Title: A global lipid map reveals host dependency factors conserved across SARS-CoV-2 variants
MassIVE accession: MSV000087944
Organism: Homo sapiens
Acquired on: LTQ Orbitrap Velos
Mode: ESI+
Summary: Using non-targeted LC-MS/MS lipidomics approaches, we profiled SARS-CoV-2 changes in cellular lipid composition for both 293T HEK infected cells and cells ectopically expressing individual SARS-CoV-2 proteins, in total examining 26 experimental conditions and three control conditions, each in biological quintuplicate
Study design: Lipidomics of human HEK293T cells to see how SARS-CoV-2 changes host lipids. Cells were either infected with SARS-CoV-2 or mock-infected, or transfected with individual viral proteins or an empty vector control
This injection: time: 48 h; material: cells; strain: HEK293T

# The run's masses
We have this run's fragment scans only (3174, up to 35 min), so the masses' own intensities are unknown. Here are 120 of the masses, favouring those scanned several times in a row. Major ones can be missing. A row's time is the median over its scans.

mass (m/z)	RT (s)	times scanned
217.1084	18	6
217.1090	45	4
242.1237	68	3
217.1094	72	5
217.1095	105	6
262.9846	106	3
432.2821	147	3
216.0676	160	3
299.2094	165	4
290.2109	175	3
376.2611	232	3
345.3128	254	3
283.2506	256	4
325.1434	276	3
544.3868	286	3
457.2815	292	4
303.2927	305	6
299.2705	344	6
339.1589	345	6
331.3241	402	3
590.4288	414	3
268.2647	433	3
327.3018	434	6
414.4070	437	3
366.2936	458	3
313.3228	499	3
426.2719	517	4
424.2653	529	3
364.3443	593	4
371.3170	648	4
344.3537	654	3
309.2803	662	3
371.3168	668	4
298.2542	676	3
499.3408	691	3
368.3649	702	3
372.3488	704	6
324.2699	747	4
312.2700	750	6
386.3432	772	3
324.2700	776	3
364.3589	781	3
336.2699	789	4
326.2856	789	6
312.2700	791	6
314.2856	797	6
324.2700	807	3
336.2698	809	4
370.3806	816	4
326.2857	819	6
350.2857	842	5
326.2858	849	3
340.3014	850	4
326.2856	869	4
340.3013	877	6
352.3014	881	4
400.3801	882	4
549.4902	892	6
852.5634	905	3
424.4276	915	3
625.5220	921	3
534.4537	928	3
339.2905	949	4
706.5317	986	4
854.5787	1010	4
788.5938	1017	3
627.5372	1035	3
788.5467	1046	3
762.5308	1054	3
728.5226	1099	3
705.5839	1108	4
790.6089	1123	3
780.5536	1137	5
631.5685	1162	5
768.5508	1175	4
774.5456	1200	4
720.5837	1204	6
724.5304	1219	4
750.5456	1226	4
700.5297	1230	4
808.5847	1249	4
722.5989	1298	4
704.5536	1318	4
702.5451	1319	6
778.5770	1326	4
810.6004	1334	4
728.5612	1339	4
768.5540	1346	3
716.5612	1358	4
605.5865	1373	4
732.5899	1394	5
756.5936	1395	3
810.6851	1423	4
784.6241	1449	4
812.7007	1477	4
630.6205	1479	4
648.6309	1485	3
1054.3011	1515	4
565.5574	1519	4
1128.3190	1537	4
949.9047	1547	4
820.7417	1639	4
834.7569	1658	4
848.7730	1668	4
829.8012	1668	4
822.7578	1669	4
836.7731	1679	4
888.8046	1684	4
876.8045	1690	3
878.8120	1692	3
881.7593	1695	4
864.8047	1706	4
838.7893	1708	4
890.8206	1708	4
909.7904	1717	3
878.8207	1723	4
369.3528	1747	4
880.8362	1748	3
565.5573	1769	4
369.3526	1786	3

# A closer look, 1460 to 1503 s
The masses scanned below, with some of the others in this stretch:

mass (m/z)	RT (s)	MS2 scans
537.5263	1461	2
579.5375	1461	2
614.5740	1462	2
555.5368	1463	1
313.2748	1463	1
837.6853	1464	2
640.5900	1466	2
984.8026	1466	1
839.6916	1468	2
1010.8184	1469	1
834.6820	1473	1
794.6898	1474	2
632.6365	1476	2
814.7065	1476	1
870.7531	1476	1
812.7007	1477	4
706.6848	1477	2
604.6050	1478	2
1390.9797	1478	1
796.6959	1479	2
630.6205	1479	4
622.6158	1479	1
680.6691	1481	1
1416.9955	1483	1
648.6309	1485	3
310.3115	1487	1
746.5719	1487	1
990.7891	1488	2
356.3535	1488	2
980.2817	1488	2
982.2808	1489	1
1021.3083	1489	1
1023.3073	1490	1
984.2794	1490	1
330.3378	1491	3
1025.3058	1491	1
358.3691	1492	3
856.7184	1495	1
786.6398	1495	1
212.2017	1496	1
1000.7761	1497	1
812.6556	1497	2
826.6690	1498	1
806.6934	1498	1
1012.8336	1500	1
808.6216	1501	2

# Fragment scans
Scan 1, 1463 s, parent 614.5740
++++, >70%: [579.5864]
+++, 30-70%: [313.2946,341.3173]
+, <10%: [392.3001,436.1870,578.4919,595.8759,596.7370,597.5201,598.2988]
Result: Best ion formula, uncertain: C37H76NO5+. A better scan would help confirm this. Much of the strong signal is not assigned to this ion.

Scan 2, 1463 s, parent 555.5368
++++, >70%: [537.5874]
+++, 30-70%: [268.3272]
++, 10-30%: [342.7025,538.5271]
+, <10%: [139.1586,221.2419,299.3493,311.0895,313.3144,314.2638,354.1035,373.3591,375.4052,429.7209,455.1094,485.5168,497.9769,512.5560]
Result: Best ion formula, uncertain: C35H71O4+. This ion alone may not settle the call. Much of the strong signal is not assigned to this ion.

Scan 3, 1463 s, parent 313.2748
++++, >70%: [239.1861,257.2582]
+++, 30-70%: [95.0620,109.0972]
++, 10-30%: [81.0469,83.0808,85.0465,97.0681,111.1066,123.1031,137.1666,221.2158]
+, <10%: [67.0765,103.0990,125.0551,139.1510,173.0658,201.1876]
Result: Best ion formula, uncertain: C19H37O3+. A better scan would help confirm this. Much of the strong signal is not assigned to this ion.

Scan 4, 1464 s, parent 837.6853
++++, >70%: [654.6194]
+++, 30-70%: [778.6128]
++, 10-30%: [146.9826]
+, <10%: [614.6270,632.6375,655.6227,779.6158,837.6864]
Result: Probably SM 42:1;O2, C47H95N2O6P, as [M+Na]+.
Peaks:
837.6864 precursor
778.6128 C44H86NNaO6P+ loss of C3H9N
146.9826 C2H5NaO4P+

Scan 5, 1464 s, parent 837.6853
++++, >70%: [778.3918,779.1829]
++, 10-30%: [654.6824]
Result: Composition C47H95N2NaO6P+; not identified further. A better scan would help confirm this. Much of the strong signal is not assigned to this ion.

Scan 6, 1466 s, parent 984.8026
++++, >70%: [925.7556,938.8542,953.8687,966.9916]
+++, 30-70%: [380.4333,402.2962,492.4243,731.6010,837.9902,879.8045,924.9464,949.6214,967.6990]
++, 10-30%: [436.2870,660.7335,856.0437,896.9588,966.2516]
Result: Best ion formula, uncertain: C64H106NO6+.

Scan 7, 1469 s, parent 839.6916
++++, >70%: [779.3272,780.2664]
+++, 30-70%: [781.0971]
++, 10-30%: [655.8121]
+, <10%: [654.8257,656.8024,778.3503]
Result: Best ion formula, uncertain: C47H95N2NaO6P+. What was isolated is the M+2 isotope of that ion.

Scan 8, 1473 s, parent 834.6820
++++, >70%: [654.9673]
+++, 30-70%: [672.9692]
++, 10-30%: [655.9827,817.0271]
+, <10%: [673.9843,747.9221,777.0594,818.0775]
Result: Composition C48H93NNaO8+; not identified further. This ion alone may not settle the call.

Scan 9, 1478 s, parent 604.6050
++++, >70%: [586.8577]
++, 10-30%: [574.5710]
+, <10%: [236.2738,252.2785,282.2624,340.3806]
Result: Composition C40H78NO2+; not identified further. A better scan would help confirm this. Much of the strong signal is not assigned to this ion.

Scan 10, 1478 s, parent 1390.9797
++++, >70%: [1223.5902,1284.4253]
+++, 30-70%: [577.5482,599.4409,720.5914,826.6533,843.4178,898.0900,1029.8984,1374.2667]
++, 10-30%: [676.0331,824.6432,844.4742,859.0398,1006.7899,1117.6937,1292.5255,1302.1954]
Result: Best ion formula, uncertain: C75H142NO17P2+. A better scan would help confirm this.

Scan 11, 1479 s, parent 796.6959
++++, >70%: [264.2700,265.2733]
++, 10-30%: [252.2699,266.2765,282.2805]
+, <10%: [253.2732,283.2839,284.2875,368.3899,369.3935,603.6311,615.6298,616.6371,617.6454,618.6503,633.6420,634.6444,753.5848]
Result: A weak lead: HexCer 42:1;O2, C48H93NO8, [M+H-H2O]+. What was isolated is the M+2 isotope of that ion.

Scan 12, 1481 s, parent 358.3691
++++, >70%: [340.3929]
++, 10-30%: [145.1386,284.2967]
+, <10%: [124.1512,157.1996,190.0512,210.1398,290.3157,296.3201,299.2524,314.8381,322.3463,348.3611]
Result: Composition C22H48NO2+; not identified further. Much of the strong signal is not assigned to this ion.

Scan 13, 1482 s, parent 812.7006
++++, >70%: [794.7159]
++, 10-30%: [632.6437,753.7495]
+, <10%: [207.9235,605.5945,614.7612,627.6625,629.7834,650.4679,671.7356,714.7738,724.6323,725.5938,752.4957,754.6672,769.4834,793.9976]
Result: Best ion formula, uncertain: C48H94NO8+. Much of the strong signal is not assigned to this ion.

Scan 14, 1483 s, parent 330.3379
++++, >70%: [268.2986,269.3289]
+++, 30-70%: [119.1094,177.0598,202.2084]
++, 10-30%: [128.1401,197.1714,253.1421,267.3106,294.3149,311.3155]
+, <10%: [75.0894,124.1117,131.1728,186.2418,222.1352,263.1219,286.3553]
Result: Best ion formula, uncertain: C20H44NO2+.

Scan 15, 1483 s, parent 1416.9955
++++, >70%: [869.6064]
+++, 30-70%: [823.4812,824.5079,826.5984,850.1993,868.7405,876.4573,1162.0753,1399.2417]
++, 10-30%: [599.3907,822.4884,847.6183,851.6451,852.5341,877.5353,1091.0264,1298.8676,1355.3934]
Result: Best ion formula, uncertain: C77H144NO17P2+. A better scan would help confirm this.

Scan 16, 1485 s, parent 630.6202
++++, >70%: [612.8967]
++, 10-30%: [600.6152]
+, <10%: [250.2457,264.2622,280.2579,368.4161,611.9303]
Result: Reads as inorganic or metal-containing ion.

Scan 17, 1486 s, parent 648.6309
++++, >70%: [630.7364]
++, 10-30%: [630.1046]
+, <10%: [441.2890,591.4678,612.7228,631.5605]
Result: Best ion formula, uncertain: C42H82NO3+. A better scan would help confirm this. Much of the strong signal is not assigned to this ion.

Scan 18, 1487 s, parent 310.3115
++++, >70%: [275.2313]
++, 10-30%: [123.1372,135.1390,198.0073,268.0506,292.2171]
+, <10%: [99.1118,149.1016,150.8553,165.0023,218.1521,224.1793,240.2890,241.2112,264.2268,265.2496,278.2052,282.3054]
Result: Best ion formula, uncertain: C20H40NO+. A better scan would help confirm this. Much of the strong signal is not assigned to this ion.

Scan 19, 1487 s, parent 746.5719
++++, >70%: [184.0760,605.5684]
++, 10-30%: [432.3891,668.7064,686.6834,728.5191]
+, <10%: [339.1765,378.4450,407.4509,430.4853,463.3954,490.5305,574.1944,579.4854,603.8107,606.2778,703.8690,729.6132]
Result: Likely formula C41H80NO8P ([M+H]+, ion C41H81NO8P+).
Peaks:
184.0760 C12H10NO+

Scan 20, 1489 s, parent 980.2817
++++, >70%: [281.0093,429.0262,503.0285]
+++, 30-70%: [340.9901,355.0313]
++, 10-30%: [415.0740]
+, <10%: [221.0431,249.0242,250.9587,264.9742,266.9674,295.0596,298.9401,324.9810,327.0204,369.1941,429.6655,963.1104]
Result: Reads as siloxane background ion. A better scan would help confirm this.

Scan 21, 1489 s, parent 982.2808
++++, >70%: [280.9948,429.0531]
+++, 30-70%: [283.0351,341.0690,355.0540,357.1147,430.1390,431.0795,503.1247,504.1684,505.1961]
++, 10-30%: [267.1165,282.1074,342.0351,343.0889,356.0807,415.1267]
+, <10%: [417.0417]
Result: Reads as siloxane background ion. A better scan would help confirm this.

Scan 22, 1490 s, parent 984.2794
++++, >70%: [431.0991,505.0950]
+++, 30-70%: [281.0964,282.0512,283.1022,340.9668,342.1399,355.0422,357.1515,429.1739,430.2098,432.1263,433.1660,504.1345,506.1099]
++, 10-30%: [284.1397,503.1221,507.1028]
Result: Reads as siloxane background ion. A better scan would help confirm this.

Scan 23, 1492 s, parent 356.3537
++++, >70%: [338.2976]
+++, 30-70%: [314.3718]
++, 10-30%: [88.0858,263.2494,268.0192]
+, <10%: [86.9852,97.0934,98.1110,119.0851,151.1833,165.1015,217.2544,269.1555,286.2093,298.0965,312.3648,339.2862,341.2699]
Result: Best ion formula, uncertain: C22H46NO2+. Much of the strong signal is not assigned to this ion.

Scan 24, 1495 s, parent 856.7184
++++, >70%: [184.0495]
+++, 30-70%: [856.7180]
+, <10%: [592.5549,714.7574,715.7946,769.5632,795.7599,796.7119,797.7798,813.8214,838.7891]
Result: Best ion formula, uncertain: C50H99NO7P+. A better scan would help confirm this.

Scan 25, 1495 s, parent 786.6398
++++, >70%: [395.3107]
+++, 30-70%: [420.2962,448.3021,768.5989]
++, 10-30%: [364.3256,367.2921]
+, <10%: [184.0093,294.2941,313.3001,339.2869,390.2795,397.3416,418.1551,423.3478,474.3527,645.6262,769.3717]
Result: Best ion formula, uncertain: C45H89NO7P+.

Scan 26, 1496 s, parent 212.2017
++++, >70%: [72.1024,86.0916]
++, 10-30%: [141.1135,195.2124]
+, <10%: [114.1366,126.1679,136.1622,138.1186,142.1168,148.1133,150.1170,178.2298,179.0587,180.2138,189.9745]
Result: Best ion formula, uncertain: C13H26NO+. A better scan would help confirm this. Much of the strong signal is not assigned to this ion.

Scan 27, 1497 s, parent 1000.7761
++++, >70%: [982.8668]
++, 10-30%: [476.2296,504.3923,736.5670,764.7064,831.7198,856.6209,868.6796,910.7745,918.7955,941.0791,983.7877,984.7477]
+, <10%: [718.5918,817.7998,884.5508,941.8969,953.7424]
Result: Best ion formula, uncertain: C60H107NO8P+. A better scan would help confirm this.

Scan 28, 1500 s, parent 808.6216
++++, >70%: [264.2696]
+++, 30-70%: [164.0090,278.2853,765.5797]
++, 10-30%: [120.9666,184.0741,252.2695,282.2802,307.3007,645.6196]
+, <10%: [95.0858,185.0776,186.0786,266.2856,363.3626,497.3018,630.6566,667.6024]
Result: Best ion formula, uncertain: C47H87NO7P+. A better scan would help confirm this.
Peaks:
765.5797 C45H82O7P+ loss of C2H5N
645.6196 C43H81O3+
630.6566 C43H84NO+
363.3626 C25H47O+
307.3007 C21H39O+
282.2802 C18H36NO+
278.2853 C19H36N+
266.2856 C18H36N+
264.2696 C18H34N+
252.2695 C17H34N+
184.0741 C5H15NO4P+
95.0858 C7H11+

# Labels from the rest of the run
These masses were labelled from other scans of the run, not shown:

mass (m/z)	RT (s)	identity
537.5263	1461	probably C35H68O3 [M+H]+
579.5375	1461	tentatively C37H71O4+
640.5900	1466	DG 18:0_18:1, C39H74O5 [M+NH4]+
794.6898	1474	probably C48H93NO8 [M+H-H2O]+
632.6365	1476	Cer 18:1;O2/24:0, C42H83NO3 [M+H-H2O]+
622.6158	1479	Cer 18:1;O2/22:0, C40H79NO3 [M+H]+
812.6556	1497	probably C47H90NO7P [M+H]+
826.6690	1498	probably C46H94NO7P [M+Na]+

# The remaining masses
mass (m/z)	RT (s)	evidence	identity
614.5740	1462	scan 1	tentatively C37H76NO5+ (the spectrum may be mixed)
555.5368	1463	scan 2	tentatively C35H71O4+ (the spectrum may be mixed)
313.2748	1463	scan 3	tentatively C19H37O3+ (the spectrum may be mixed)
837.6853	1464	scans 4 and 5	likely SM 42:1;O2, C47H95N2O6P [M+Na]+
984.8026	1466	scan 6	tentatively C64H106NO6+
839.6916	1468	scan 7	perhaps an isotope peak of C47H95N2NaO6P+
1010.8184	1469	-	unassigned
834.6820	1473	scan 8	probably C48H93NNaO8+
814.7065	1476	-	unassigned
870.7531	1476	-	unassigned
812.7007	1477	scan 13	tentatively C48H94NO8+ (the spectrum may be mixed)
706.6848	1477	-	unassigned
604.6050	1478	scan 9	probably C40H78NO2+ (the spectrum may be mixed)
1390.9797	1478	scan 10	tentatively C75H142NO17P2+
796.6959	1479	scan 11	perhaps an isotope peak of C48H92NO7+
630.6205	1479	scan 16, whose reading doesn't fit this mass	unassigned
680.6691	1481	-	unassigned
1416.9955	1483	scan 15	tentatively C77H144NO17P2+
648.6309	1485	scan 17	tentatively C42H82NO3+ (the spectrum may be mixed)
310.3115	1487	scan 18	tentatively C20H40NO+ (the spectrum may be mixed)
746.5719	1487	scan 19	probably C41H80NO8P [M+H]+
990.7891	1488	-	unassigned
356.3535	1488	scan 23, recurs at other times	tentatively C22H46NO2+ (the spectrum may be mixed) (perhaps background, or a peak's tail)
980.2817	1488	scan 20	probably a siloxane background ion
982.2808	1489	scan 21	probably a siloxane background ion
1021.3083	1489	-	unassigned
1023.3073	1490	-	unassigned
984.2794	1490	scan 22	probably a siloxane background ion
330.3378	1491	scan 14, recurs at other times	tentatively C20H44NO2+ (perhaps background, or a peak's tail)
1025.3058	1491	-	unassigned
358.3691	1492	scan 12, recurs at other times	probably C22H48NO2+ (the spectrum may be mixed) (perhaps background, or a peak's tail)
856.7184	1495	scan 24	tentatively C50H99NO7P+
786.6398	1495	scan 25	tentatively C45H89NO7P+
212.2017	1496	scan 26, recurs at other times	tentatively C13H26NO+ (the spectrum may be mixed) (perhaps background, or a peak's tail)
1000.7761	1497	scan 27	tentatively C60H107NO8P+
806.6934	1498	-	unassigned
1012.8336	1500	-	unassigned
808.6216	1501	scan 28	tentatively C47H87NO7P+